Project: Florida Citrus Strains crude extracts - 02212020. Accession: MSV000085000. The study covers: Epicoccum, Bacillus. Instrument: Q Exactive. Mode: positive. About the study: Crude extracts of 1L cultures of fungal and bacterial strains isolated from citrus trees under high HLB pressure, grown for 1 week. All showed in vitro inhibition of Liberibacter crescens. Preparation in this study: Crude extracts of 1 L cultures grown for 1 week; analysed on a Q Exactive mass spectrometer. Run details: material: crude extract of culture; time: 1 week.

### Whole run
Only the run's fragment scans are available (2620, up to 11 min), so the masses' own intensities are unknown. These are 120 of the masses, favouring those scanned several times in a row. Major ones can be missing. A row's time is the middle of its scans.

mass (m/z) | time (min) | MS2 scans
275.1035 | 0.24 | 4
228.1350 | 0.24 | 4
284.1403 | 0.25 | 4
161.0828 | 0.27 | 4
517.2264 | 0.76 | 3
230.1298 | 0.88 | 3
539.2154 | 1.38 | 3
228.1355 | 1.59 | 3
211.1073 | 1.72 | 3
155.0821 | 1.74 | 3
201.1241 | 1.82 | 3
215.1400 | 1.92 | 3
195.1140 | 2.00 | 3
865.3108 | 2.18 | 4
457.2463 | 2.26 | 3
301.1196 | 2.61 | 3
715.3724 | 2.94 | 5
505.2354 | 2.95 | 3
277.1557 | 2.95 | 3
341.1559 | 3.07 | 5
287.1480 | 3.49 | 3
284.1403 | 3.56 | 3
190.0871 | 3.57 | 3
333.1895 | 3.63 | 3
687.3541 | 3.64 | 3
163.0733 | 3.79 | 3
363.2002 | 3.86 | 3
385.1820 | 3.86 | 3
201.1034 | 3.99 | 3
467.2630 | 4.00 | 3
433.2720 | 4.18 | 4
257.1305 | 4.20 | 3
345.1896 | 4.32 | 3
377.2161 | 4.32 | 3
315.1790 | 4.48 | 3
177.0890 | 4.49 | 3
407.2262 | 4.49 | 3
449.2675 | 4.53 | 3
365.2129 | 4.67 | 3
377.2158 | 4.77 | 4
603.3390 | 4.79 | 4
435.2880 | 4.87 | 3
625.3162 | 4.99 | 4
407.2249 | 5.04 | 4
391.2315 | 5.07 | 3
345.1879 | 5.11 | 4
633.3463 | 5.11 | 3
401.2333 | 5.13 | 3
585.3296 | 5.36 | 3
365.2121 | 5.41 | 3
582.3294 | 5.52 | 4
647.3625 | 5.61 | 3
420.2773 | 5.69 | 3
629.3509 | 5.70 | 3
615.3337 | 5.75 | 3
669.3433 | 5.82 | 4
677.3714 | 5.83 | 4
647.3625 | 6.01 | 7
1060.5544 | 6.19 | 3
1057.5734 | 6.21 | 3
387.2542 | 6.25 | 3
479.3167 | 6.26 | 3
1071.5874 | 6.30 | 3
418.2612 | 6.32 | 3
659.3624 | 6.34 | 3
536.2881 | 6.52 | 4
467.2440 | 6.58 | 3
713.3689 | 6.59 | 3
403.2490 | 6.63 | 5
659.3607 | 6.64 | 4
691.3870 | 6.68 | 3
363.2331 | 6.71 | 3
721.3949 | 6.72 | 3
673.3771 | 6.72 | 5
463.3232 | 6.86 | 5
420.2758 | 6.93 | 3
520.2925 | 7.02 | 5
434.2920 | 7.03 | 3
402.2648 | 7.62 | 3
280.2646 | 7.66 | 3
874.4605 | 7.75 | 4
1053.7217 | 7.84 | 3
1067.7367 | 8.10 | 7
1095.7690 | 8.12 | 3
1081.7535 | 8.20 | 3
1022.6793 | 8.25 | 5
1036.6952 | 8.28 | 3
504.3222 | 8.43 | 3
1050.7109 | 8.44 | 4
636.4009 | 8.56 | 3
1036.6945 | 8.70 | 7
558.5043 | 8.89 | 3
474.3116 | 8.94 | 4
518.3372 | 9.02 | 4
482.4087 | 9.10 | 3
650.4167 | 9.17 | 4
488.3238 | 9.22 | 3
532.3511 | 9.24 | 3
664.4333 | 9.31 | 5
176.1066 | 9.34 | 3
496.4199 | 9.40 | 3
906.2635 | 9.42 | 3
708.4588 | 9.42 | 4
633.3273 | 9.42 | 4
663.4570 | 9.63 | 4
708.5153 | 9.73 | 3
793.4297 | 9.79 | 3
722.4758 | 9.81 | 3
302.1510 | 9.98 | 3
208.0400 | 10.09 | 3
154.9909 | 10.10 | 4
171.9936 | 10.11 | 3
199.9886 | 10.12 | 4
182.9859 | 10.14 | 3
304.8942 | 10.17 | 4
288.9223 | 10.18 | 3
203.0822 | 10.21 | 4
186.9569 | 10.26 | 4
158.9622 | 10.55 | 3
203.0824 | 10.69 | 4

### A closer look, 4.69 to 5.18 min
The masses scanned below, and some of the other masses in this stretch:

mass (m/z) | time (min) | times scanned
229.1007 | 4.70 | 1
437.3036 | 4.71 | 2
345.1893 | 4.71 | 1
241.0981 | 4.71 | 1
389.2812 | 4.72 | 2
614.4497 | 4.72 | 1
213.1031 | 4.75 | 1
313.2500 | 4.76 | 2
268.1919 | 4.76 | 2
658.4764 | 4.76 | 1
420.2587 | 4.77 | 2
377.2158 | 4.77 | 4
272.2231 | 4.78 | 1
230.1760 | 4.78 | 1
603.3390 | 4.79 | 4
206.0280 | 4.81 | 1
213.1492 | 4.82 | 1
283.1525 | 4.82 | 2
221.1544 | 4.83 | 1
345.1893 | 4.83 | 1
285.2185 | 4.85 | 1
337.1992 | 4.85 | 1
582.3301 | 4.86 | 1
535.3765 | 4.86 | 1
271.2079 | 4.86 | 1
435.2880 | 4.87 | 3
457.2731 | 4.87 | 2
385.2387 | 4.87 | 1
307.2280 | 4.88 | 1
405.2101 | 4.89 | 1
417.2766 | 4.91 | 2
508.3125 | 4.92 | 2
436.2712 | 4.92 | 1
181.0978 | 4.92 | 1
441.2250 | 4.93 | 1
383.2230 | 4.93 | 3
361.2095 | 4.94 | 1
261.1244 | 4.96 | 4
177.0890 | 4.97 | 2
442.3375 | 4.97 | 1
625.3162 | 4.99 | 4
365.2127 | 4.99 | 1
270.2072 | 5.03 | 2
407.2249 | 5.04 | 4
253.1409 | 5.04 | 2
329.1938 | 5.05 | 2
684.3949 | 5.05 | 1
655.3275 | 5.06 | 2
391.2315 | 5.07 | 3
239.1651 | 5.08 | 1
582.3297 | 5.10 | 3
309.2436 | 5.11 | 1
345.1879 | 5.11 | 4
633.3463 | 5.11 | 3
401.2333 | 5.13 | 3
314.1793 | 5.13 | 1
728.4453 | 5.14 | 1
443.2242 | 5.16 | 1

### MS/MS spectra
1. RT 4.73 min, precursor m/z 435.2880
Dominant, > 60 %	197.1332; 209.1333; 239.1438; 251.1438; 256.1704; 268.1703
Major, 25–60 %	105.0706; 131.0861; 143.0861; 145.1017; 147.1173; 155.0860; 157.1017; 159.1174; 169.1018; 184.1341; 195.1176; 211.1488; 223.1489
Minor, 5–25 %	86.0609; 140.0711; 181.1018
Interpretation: Best ion formula, uncertain: C24H39N2O5+. Another ion of the same compound would help confirm this.
Fragment ions:
m/z 86.0609 C4H8NO+
m/z 105.0706 C8H9+
m/z 131.0861 C10H11+
m/z 140.0711 C7H10NO2+
m/z 143.0861 C11H11+
m/z 145.1017 C11H13+
m/z 147.1173 C11H15+
m/z 155.0860 C12H11+
m/z 157.1017 C12H13+
m/z 159.1174 C12H15+
m/z 169.1018 C13H13+
m/z 181.1018 C14H13+
m/z 184.1341 C10H18NO2+
m/z 195.1176 C15H15+
m/z 197.1332 C15H17+
m/z 209.1333 C16H17+
m/z 211.1488 C16H19+
m/z 223.1489 C17H19+
m/z 239.1438 C17H19O+
m/z 256.1704 C17H22NO+

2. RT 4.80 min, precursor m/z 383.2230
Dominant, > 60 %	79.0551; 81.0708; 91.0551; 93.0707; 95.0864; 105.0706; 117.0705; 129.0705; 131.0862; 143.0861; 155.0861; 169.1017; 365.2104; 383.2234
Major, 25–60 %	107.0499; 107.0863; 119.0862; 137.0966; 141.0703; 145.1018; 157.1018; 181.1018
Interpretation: Composition C24H31O4+; not identified further.
Fragment ions:
m/z 79.0551 C6H7+
m/z 81.0708 C6H9+
m/z 91.0551 C7H7+
m/z 93.0707 C7H9+
m/z 95.0864 C7H11+
m/z 105.0706 C8H9+
m/z 107.0499 C7H7O+
m/z 107.0863 C8H11+
m/z 117.0705 C9H9+
m/z 119.0862 C9H11+
m/z 129.0705 C10H9+
m/z 131.0862 C10H11+
m/z 137.0966 C9H13O+
m/z 141.0703 C11H9+
m/z 143.0861 C11H11+
m/z 145.1018 C11H13+
m/z 155.0861 C12H11+
m/z 157.1018 C12H13+
m/z 169.1017 C13H13+
m/z 181.1018 C14H13+
m/z 383.2234 C24H31O4+ (precursor)

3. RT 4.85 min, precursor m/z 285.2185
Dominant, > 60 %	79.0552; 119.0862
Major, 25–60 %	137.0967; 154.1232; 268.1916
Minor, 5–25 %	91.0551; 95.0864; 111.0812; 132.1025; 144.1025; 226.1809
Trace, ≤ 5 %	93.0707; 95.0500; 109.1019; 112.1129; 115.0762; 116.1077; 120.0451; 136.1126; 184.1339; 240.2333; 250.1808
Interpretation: Ion C15H29N2O3+, likely [M+H]+ of C15H28N2O3; structure open.
Fragment ions:
m/z 79.0552 C6H7+
m/z 91.0551 C7H7+
m/z 95.0500 C6H7O+
m/z 95.0864 C7H11+
m/z 111.0812 C7H11O+
m/z 119.0862 C9H11+
m/z 132.1025 C6H14NO2+
m/z 136.1126 C9H14N+
m/z 137.0967 C9H13O+
m/z 144.1025 C7H14NO2+
m/z 154.1232 C9H16NO+
m/z 184.1339 C10H18NO2+
m/z 226.1809 C13H24NO2+ loss of C2H5NO
m/z 268.1916 C15H26NO3+ loss of NH3

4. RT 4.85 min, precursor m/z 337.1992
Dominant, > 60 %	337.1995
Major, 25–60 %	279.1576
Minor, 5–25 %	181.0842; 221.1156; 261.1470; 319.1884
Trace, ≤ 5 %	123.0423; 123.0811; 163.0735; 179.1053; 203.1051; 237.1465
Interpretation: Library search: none. Formula candidates: C17H30NaO5+, score 0.27; C15H33N2O2S2+, score 0.12. Mass differences fit H2O to 319.1884.

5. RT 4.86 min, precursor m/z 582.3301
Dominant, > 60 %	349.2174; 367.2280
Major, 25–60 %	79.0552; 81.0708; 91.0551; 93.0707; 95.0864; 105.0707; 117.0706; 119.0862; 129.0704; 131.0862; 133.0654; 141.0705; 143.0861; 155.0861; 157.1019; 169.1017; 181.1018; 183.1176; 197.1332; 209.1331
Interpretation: Best ion formula, uncertain: C30H48NO10+.
Fragment ions:
m/z 79.0552 C6H7+
m/z 81.0708 C6H9+
m/z 91.0551 C7H7+
m/z 93.0707 C7H9+
m/z 95.0864 C7H11+
m/z 105.0707 C8H9+
m/z 117.0706 C9H9+
m/z 119.0862 C9H11+
m/z 129.0704 C10H9+
m/z 131.0862 C10H11+
m/z 133.0654 C9H9O+
m/z 141.0705 C11H9+
m/z 143.0861 C11H11+
m/z 155.0861 C12H11+
m/z 157.1019 C12H13+
m/z 169.1017 C13H13+
m/z 181.1018 C14H13+
m/z 183.1176 C14H15+
m/z 197.1332 C15H17+
m/z 209.1331 C16H17+

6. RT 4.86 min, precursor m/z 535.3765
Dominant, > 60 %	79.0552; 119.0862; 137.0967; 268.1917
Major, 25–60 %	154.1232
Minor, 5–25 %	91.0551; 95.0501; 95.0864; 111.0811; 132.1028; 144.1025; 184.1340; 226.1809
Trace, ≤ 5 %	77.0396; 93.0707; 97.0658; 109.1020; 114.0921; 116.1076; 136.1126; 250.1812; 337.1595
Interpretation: Best ion formula, uncertain: C30H51N2O6+.
Fragment ions:
m/z 79.0552 C6H7+
m/z 91.0551 C7H7+
m/z 95.0501 C6H7O+
m/z 95.0864 C7H11+
m/z 111.0811 C7H11O+
m/z 119.0862 C9H11+
m/z 132.1028 C6H14NO2+
m/z 137.0967 C9H13O+
m/z 144.1025 C7H14NO2+
m/z 154.1232 C9H16NO+
m/z 184.1340 C10H18NO2+
m/z 226.1809 C13H24NO2+
m/z 268.1917 C15H26NO3+

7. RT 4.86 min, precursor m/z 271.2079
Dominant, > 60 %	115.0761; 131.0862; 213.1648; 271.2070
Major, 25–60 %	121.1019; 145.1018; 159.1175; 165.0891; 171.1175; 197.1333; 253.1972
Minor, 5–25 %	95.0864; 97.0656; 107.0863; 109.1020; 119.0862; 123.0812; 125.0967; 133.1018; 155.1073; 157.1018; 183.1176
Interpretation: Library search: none. Formula: undetermined. Mass differences fit H2O to 253.1972. Low-mass fragments fit 171.1175 C13H15+, 159.1175 C12H15+, 157.1018 C12H13+, 145.1018 C11H13+, 133.1018 C10H13+, 131.0862 C10H11+, 125.0967 C8H13O+, 123.0812 C8H11O+, 121.1019 C9H13+, 119.0862 C9H11+, 109.1020 C8H13+, 107.0863 C8H11+, 97.0656 C6H9O+, 95.0864 C7H11+.

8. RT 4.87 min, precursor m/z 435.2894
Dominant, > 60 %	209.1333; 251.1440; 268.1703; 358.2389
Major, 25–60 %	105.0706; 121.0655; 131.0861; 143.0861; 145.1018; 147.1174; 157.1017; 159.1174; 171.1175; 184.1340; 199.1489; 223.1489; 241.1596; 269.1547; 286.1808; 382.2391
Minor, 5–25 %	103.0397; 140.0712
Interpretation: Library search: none. Formula: undetermined. Low-mass fragments fit 171.1175 C13H15+, 159.1174 C12H15+, 157.1017 C12H13+, 147.1174 C11H15+, 145.1018 C11H13+, 143.0861 C11H11+, 140.0712 C7H10NO2+, 131.0861 C10H11+, 121.0655 C8H9O+, 105.0706 C8H9+, 103.0397 C4H7O3+.

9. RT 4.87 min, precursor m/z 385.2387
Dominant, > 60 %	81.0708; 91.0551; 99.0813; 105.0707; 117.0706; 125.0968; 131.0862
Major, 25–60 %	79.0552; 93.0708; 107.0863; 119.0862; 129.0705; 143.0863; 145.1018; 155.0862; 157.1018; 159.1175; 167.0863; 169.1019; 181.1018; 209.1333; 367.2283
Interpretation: Composition C24H33O4+; not identified further.
Fragment ions:
m/z 79.0552 C6H7+
m/z 81.0708 C6H9+
m/z 91.0551 C7H7+
m/z 93.0708 C7H9+
m/z 99.0813 C6H11O+
m/z 105.0707 C8H9+
m/z 107.0863 C8H11+
m/z 117.0706 C9H9+
m/z 119.0862 C9H11+
m/z 125.0968 C8H13O+
m/z 129.0705 C10H9+
m/z 131.0862 C10H11+
m/z 143.0863 C11H11+
m/z 145.1018 C11H13+
m/z 155.0862 C12H11+
m/z 157.1018 C12H13+
m/z 159.1175 C12H15+
m/z 167.0863 C13H11+
m/z 169.1019 C13H13+
m/z 181.1018 C14H13+
m/z 209.1333 C16H17+
m/z 367.2283 C24H31O3+ loss of H2O

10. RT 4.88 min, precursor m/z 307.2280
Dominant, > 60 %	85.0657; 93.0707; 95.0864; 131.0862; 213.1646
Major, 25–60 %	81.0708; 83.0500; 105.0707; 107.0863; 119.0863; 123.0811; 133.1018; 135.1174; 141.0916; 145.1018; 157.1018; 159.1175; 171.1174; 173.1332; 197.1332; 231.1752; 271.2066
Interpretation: Ion C19H31O3+, likely [M+H]+ of C19H30O3; structure open.
Fragment ions:
m/z 81.0708 C6H9+
m/z 83.0500 C5H7O+
m/z 85.0657 C5H9O+
m/z 93.0707 C7H9+
m/z 95.0864 C7H11+
m/z 105.0707 C8H9+
m/z 107.0863 C8H11+
m/z 119.0863 C9H11+
m/z 123.0811 C8H11O+
m/z 131.0862 C10H11+
m/z 133.1018 C10H13+
m/z 135.1174 C10H15+
m/z 141.0916 C8H13O2+
m/z 145.1018 C11H13+
m/z 157.1018 C12H13+
m/z 159.1175 C12H15+
m/z 173.1332 C13H17+
m/z 213.1646 C16H21+
m/z 231.1752 C16H23O+ loss of C3H8O2
m/z 271.2066 C19H27O+ loss of 2 H2O
Ranked candidates for C19H30O3 [M+H]+:
Oxandrolone, CC12COC(=O)CC1CCC1C2CCC2(C)C1CCC2(C)O (16%)
CC12CCC3C(CC(O)C4CCC(O)CC43C)C1CC(=O)C2 (6%)
CC(=O)CC(O)CC(O)CCC1C(C)C=CC2=CCCCC21 (6%)
CC12CC(O)C3C(CCC4CC(O)CCC43C)C1CCC2=O (5%)
CC(=O)CCCC(O)CCC1C(C)C=CC2=CC(O)CCC21 (4%)
something else (63%)

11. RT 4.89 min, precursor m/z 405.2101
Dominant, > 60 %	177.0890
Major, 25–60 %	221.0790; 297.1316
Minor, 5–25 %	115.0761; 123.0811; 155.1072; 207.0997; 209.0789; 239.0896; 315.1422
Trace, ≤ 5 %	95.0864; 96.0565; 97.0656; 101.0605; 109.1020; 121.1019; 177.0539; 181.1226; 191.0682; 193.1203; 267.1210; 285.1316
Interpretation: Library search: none. Formula: undetermined. Low-mass fragments fit 155.1072 C9H15O2+, 123.0811 C8H11O+, 115.0761 C6H11O2+.

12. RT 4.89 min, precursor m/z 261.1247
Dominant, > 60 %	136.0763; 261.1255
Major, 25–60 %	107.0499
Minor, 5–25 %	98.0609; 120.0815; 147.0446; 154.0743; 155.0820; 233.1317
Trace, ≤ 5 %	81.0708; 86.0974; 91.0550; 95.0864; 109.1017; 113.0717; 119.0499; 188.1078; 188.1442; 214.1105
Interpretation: Tentative: cyclo(tyrosyl-prolyl) (C14H16N2O3, [M+H]+), O=C1NC(Cc2ccc(O)cc2)C(=O)N2CCCC12, or a close isomer.
Fragment ions:
m/z 98.0609 C5H8NO+
m/z 107.0499 C7H7O+
m/z 113.0717 C5H9N2O+
m/z 119.0499 C8H7O+
m/z 136.0763 C8H10NO+
m/z 147.0446 C9H7O2+
m/z 155.0820 C7H11N2O2+
m/z 188.1078 C12H14NO+ loss of C2H3NO2
m/z 261.1255 C14H17N2O3+ (precursor)

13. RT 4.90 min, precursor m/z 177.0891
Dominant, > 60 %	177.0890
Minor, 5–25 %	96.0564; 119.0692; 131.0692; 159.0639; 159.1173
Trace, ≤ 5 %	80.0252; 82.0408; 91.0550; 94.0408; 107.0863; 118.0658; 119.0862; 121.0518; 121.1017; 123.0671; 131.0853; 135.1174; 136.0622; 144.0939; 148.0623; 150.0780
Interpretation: Composition C7H9N6+; not identified further. May be an in-source fragment.

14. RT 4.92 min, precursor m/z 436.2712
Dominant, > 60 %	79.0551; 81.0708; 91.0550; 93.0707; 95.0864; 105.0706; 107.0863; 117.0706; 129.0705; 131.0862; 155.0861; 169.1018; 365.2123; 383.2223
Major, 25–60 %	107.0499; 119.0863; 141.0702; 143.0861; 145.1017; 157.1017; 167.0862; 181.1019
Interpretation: Ion C24H38NO6+, likely [M+NH4]+ of C24H34O6; structure open.
Fragment ions:
m/z 79.0551 C6H7+
m/z 81.0708 C6H9+
m/z 91.0550 C7H7+
m/z 93.0707 C7H9+
m/z 95.0864 C7H11+
m/z 105.0706 C8H9+
m/z 107.0499 C7H7O+
m/z 107.0863 C8H11+
m/z 117.0706 C9H9+
m/z 119.0863 C9H11+
m/z 129.0705 C10H9+
m/z 131.0862 C10H11+
m/z 141.0702 C11H9+
m/z 143.0861 C11H11+
m/z 145.1017 C11H13+
m/z 155.0861 C12H11+
m/z 157.1017 C12H13+
m/z 167.0862 C13H11+
m/z 169.1018 C13H13+
m/z 181.1019 C14H13+
m/z 365.2123 C24H29O3+
m/z 383.2223 C24H31O4+ loss of 2 H2O + NH3
Ranked candidates for C24H34O6 [M+NH4]+:
Bamemacrolactin E, CC1CCCC=CC=CC(O)CC(O)C(O)C=CC=CC(O)CC=CC=CC(=O)O1 (17%)
Macrolactin X, CC1CCCC(O)C=CC2OC2CC(O)CC=CC=CC(O)CC=CC=CC(=O)O1 (4%)
something else (79%)

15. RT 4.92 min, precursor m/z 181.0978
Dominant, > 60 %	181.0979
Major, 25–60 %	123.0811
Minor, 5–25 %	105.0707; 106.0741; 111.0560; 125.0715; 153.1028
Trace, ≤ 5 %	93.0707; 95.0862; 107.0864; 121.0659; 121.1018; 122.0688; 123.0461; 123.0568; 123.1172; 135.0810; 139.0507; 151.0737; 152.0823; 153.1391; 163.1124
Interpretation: Composition C9H13N2O2+; not identified further.
Fragment ions:
m/z 105.0707 C8H9+ loss of CH4N2O2
m/z 107.0864 C8H11+ loss of CH2N2O2
m/z 111.0560 C5H7N2O+ loss of C4H6O
m/z 121.0659 C8H9O+ loss of CH4N2O
m/z 123.0811 C8H11O+ loss of CH2N2O
m/z 125.0715 C6H9N2O+ loss of C3H4O
m/z 139.0507 C6H7N2O2+ loss of C3H6
m/z 153.1028 C8H13N2O+ loss of CO
m/z 181.0979 C9H13N2O2+ (precursor)

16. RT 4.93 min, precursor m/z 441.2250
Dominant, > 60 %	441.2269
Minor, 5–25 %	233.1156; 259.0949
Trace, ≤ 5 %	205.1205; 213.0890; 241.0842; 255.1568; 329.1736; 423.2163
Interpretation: Ion C24H34NaO6+, likely [M+Na]+ of C24H34O6; structure open. Another ion of the same compound would help confirm this.
Fragment ions:
m/z 205.1205 C11H18NaO2+
m/z 213.0890 C12H14NaO2+
m/z 233.1156 C12H18NaO3+
m/z 241.0842 C13H14NaO3+
m/z 259.0949 C13H16NaO4+
m/z 329.1736 C18H26NaO4+
m/z 423.2163 C24H32NaO5+ loss of H2O
m/z 441.2269 C24H34NaO6+ (precursor)

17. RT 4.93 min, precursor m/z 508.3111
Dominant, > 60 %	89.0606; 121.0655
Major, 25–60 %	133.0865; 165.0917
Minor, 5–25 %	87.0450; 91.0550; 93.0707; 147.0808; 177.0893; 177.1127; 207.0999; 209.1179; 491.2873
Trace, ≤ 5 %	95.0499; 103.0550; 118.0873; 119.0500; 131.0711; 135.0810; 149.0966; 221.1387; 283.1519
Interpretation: Likely OCCOCCOCCOCCOCCOCCOCCOCCOCCOc1ccccc1 (C24H42O10, [M+NH4]+).
Fragment ions:
m/z 87.0450 C4H7O2+
m/z 89.0606 C4H9O2+ (piece *CCOCCO)
m/z 91.0550 C7H7+
m/z 93.0707 C7H9+
m/z 95.0499 C6H7O+ (piece *Oc1ccccc1)
m/z 121.0655 C8H9O+ (piece *CCOc1ccccc1)
m/z 133.0865 C6H13O3+ (piece *CCOCCOCCO)
m/z 147.0808 C10H11O+
m/z 165.0917 C10H13O2+ (piece *CCOCCOc1ccccc1)
m/z 177.1127 C8H17O4+ (piece *CCOCCOCCOCCO)
m/z 209.1179 C12H17O3+ (piece *CCOCCOCCOc1ccccc1)
m/z 491.2873 C24H43O10+ loss of NH3
Ranked candidates for C24H42O10 [M+NH4]+:
OCCOCCOCCOCCOCCOCCOCCOCCOCCOc1ccccc1 (76%)
something else (24%)

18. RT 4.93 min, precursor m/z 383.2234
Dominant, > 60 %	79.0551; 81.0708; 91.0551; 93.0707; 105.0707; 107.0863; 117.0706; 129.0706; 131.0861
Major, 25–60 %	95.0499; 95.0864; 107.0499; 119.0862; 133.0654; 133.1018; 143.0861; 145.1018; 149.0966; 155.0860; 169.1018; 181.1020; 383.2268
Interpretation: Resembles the [M+H]+ spectrum of Bufarenogin (CC12CCC(O)CC1CCC1C2C(=O)C(O)C2(C)C(c3ccc(=O)oc3)CCC12O, m/z 417.2272); the precursor differs by -H2O2. (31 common, 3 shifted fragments) Formula C24H30O4, [M+H]+. The link is tentative.
Fragment ions:
m/z 79.0551 C6H7+
m/z 81.0708 C6H9+
m/z 91.0551 C7H7+
m/z 93.0707 C7H9+
m/z 95.0499 C6H7O+
m/z 95.0864 C7H11+
m/z 105.0707 C8H9+
m/z 107.0499 C7H7O+
m/z 107.0863 C8H11+
m/z 117.0706 C9H9+
m/z 119.0862 C9H11+
m/z 129.0706 C10H9+
m/z 131.0861 C10H11+
m/z 133.0654 C9H9O+
m/z 133.1018 C10H13+
m/z 143.0861 C11H11+
m/z 145.1018 C11H13+
m/z 149.0966 C10H13O+
m/z 155.0860 C12H11+
m/z 169.1018 C13H13+
m/z 383.2268 C24H31O4+ (precursor)

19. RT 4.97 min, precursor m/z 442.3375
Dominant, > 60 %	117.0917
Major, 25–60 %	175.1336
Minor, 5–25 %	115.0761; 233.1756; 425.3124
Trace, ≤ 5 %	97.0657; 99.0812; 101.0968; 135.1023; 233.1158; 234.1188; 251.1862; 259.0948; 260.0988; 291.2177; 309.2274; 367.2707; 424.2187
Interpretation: Likely PPG (7), CC(O)COC(C)COC(C)COC(C)COC(C)COC(C)COC(C)CO (C21H44O8, [M+NH4]+).
Fragment ions:
m/z 99.0812 C6H11O+
m/z 115.0761 C6H11O2+
m/z 117.0917 C6H13O2+
m/z 175.1336 C9H19O3+
m/z 233.1756 C12H25O4+
m/z 251.1862 C12H27O5+
m/z 425.3124 C21H45O8+ loss of NH3
Ranked candidates for C21H44O8 [M+NH4]+:
PPG (7), CC(O)COC(C)COC(C)COC(C)COC(C)COC(C)COC(C)CO (76%)
CC(O)COCC(C)OCC(C)OCC(C)OCC(C)OCC(C)OCC(C)O (4%)
something else (20%)

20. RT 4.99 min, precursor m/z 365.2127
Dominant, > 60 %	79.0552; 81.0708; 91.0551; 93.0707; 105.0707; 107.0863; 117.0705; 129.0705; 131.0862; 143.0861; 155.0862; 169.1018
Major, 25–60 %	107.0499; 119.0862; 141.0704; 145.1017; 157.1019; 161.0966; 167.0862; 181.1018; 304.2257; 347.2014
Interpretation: Composition C24H29O3+; not identified further.
Fragment ions:
m/z 79.0552 C6H7+
m/z 81.0708 C6H9+
m/z 91.0551 C7H7+
m/z 93.0707 C7H9+
m/z 105.0707 C8H9+
m/z 107.0499 C7H7O+
m/z 107.0863 C8H11+
m/z 117.0705 C9H9+
m/z 119.0862 C9H11+
m/z 129.0705 C10H9+
m/z 131.0862 C10H11+
m/z 141.0704 C11H9+
m/z 143.0861 C11H11+
m/z 145.1017 C11H13+
m/z 155.0862 C12H11+
m/z 157.1019 C12H13+
m/z 161.0966 C11H13O+
m/z 167.0862 C13H11+
m/z 169.1018 C13H13+
m/z 181.1018 C14H13+
m/z 347.2014 C24H27O2+ loss of H2O

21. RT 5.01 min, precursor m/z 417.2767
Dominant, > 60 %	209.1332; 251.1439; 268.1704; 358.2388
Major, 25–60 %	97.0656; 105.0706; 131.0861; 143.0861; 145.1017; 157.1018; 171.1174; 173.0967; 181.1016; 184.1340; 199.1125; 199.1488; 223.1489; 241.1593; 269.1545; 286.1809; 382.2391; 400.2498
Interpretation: Precursor ion composition C24H37N2O4+; no structure assigned.
Fragment ions:
m/z 97.0656 C6H9O+
m/z 105.0706 C8H9+
m/z 131.0861 C10H11+
m/z 143.0861 C11H11+
m/z 145.1017 C11H13+
m/z 157.1018 C12H13+
m/z 171.1174 C13H15+
m/z 173.0967 C12H13O+
m/z 181.1016 C14H13+
m/z 184.1340 C10H18NO2+
m/z 199.1125 C14H15O+
m/z 199.1488 C15H19+
m/z 209.1332 C16H17+
m/z 223.1489 C17H19+
m/z 241.1593 C17H21O+
m/z 268.1704 C18H22NO+
m/z 269.1545 C18H21O2+
m/z 286.1809 C18H24NO2+
m/z 358.2388 C22H32NO3+ loss of C2H5NO
m/z 382.2391 C24H32NO3+ loss of H2O + NH3
m/z 400.2498 C24H34NO4+ loss of NH3

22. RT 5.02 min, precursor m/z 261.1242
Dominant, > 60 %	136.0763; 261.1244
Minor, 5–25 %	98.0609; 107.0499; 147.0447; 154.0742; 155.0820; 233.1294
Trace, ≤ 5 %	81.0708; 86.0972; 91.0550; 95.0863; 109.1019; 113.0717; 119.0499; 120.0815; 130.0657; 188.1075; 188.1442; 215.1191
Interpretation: [M+H]+ of C14H16N2O3. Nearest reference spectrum cyclo(tyrosyl-prolyl), O=C1NC(Cc2ccc(O)cc2)C(=O)N2CCCC12; the fit is partial, so an isomer is as likely.
Fragment ions:
m/z 98.0609 C5H8NO+
m/z 107.0499 C7H7O+
m/z 113.0717 C5H9N2O+
m/z 119.0499 C8H7O+
m/z 136.0763 C8H10NO+
m/z 147.0447 C9H7O2+
m/z 155.0820 C7H11N2O2+
m/z 188.1075 C12H14NO+ loss of C2H3NO2
m/z 233.1294 C13H17N2O2+ loss of CO
m/z 261.1244 C14H17N2O3+ (precursor)

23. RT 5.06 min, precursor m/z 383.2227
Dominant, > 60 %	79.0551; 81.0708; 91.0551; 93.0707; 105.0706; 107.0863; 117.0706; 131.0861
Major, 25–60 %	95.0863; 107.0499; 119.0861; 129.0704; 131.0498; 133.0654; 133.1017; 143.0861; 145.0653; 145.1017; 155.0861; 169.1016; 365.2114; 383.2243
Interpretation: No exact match. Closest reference: Bufarenogin, CC12CCC(O)CC1CCC1C2C(=O)C(O)C2(C)C(c3ccc(=O)oc3)CCC12O ([M+H]+ 417.2272), shifted by -34.0055 (-H2O2). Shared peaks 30, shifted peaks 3. Formula C24H30O4, [M+H]+. The scaffold is a hypothesis.
Fragment ions:
m/z 79.0551 C6H7+
m/z 81.0708 C6H9+
m/z 91.0551 C7H7+
m/z 93.0707 C7H9+
m/z 95.0863 C7H11+
m/z 105.0706 C8H9+
m/z 107.0499 C7H7O+
m/z 107.0863 C8H11+
m/z 117.0706 C9H9+
m/z 119.0861 C9H11+
m/z 129.0704 C10H9+
m/z 131.0861 C10H11+
m/z 133.0654 C9H9O+
m/z 133.1017 C10H13+
m/z 143.0861 C11H11+
m/z 145.0653 C10H9O+
m/z 145.1017 C11H13+
m/z 155.0861 C12H11+
m/z 169.1016 C13H13+
m/z 365.2114 C24H29O3+ loss of H2O
m/z 383.2243 C24H31O4+ (precursor)

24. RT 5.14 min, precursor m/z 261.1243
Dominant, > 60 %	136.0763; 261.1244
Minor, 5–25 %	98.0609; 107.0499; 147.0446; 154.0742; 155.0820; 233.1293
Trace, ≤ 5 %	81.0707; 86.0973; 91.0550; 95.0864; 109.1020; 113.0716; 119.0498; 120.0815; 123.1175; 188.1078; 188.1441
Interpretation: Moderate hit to cyclo(tyrosyl-prolyl), c1cc(CC2NC(=O)C3CCCN3C2=O)ccc1O; C14H16N2O3 as [M+H]+. The formula is firmer than the structure.
Fragment ions:
m/z 98.0609 C5H8NO+
m/z 107.0499 C7H7O+
m/z 113.0716 C5H9N2O+
m/z 119.0498 C8H7O+
m/z 136.0763 C8H10NO+
m/z 147.0446 C9H7O2+
m/z 155.0820 C7H11N2O2+
m/z 188.1078 C12H14NO+ loss of C2H3NO2
m/z 233.1293 C13H17N2O2+ loss of CO
m/z 261.1244 C14H17N2O3+ (precursor)

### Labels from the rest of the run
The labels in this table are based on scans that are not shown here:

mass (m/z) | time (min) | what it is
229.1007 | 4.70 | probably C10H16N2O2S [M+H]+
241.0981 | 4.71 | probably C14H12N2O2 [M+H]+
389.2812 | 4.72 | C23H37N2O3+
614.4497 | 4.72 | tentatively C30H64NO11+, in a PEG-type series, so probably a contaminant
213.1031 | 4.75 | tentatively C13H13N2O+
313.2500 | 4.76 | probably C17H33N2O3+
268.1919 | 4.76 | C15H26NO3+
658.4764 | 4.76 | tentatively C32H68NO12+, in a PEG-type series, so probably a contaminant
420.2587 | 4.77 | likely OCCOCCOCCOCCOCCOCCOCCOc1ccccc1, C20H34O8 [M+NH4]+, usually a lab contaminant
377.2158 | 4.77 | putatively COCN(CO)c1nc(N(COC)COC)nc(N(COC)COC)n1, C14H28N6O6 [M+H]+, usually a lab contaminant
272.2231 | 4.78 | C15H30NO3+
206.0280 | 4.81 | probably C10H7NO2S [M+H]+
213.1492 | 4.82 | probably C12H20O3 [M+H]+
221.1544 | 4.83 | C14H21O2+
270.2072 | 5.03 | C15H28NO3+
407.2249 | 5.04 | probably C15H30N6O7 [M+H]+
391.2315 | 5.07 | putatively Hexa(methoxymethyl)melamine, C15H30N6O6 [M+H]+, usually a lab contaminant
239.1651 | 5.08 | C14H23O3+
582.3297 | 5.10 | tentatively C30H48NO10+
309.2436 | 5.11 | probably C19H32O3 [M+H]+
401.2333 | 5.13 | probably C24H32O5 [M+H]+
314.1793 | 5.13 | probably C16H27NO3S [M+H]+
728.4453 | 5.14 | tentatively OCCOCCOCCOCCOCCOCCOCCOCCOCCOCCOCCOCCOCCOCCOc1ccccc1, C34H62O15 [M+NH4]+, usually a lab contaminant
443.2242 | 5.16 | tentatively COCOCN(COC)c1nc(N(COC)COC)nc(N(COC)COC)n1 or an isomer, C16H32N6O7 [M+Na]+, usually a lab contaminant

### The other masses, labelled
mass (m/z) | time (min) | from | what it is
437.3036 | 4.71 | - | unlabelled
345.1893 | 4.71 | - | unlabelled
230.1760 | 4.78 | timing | probably [M+NH4]+ of the molecule that gives 213.1492 (C12H20O3)
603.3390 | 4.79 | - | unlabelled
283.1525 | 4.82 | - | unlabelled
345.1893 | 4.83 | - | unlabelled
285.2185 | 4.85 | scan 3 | probably C15H28N2O3 [M+H]+
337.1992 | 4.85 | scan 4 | unlabelled
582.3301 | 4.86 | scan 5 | tentatively C30H48NO10+
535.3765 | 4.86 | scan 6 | tentatively C30H51N2O6+
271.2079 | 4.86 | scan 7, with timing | probably [M+H-2H2O]+ of the molecule that gives 307.2280 (C19H30O3)
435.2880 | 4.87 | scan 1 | tentatively C24H39N2O5+
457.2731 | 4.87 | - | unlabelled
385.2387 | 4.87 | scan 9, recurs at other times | C24H33O4+ (perhaps background, or a peak's tail)
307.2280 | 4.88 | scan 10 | probably C19H30O3 [M+H]+
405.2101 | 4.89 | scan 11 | unlabelled
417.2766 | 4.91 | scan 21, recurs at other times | C24H37N2O4+ (perhaps background, or a peak's tail)
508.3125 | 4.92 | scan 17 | likely OCCOCCOCCOCCOCCOCCOCCOCCOCCOc1ccccc1, C24H42O10 [M+NH4]+, usually a lab contaminant
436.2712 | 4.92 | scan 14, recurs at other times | probably C24H34O6 [M+NH4]+ (perhaps background, or a peak's tail)
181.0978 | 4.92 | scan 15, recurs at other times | C9H13N2O2+ (perhaps background, or a peak's tail)
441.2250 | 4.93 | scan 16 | probably C24H34O6 [M+Na]+
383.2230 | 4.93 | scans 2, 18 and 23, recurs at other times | probably C24H30O4 [M+H]+ (perhaps background, or a peak's tail)
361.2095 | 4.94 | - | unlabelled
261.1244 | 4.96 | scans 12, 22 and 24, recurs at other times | tentatively cyclo(tyrosyl-prolyl) or an isomer, C14H16N2O3 [M+H]+ (perhaps background, or a peak's tail)
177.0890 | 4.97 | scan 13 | probably C7H9N6+
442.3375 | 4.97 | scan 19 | likely PPG (7), C21H44O8 [M+NH4]+, usually a lab contaminant
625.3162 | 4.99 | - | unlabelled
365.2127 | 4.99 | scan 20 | C24H29O3+
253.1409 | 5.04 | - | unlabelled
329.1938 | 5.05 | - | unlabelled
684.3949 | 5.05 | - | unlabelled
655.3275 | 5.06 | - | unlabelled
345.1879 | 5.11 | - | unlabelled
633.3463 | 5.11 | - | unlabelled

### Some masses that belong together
- At 4.82 min, 2 masses probably come from one molecule, C12H20O3: 213.1492 [M+H]+ and 230.1760 [M+NH4]+.
- At 4.88 min, 2 masses probably come from one molecule, C19H30O3: 307.2280 [M+H]+ and 271.2079 [M+H-2H2O]+.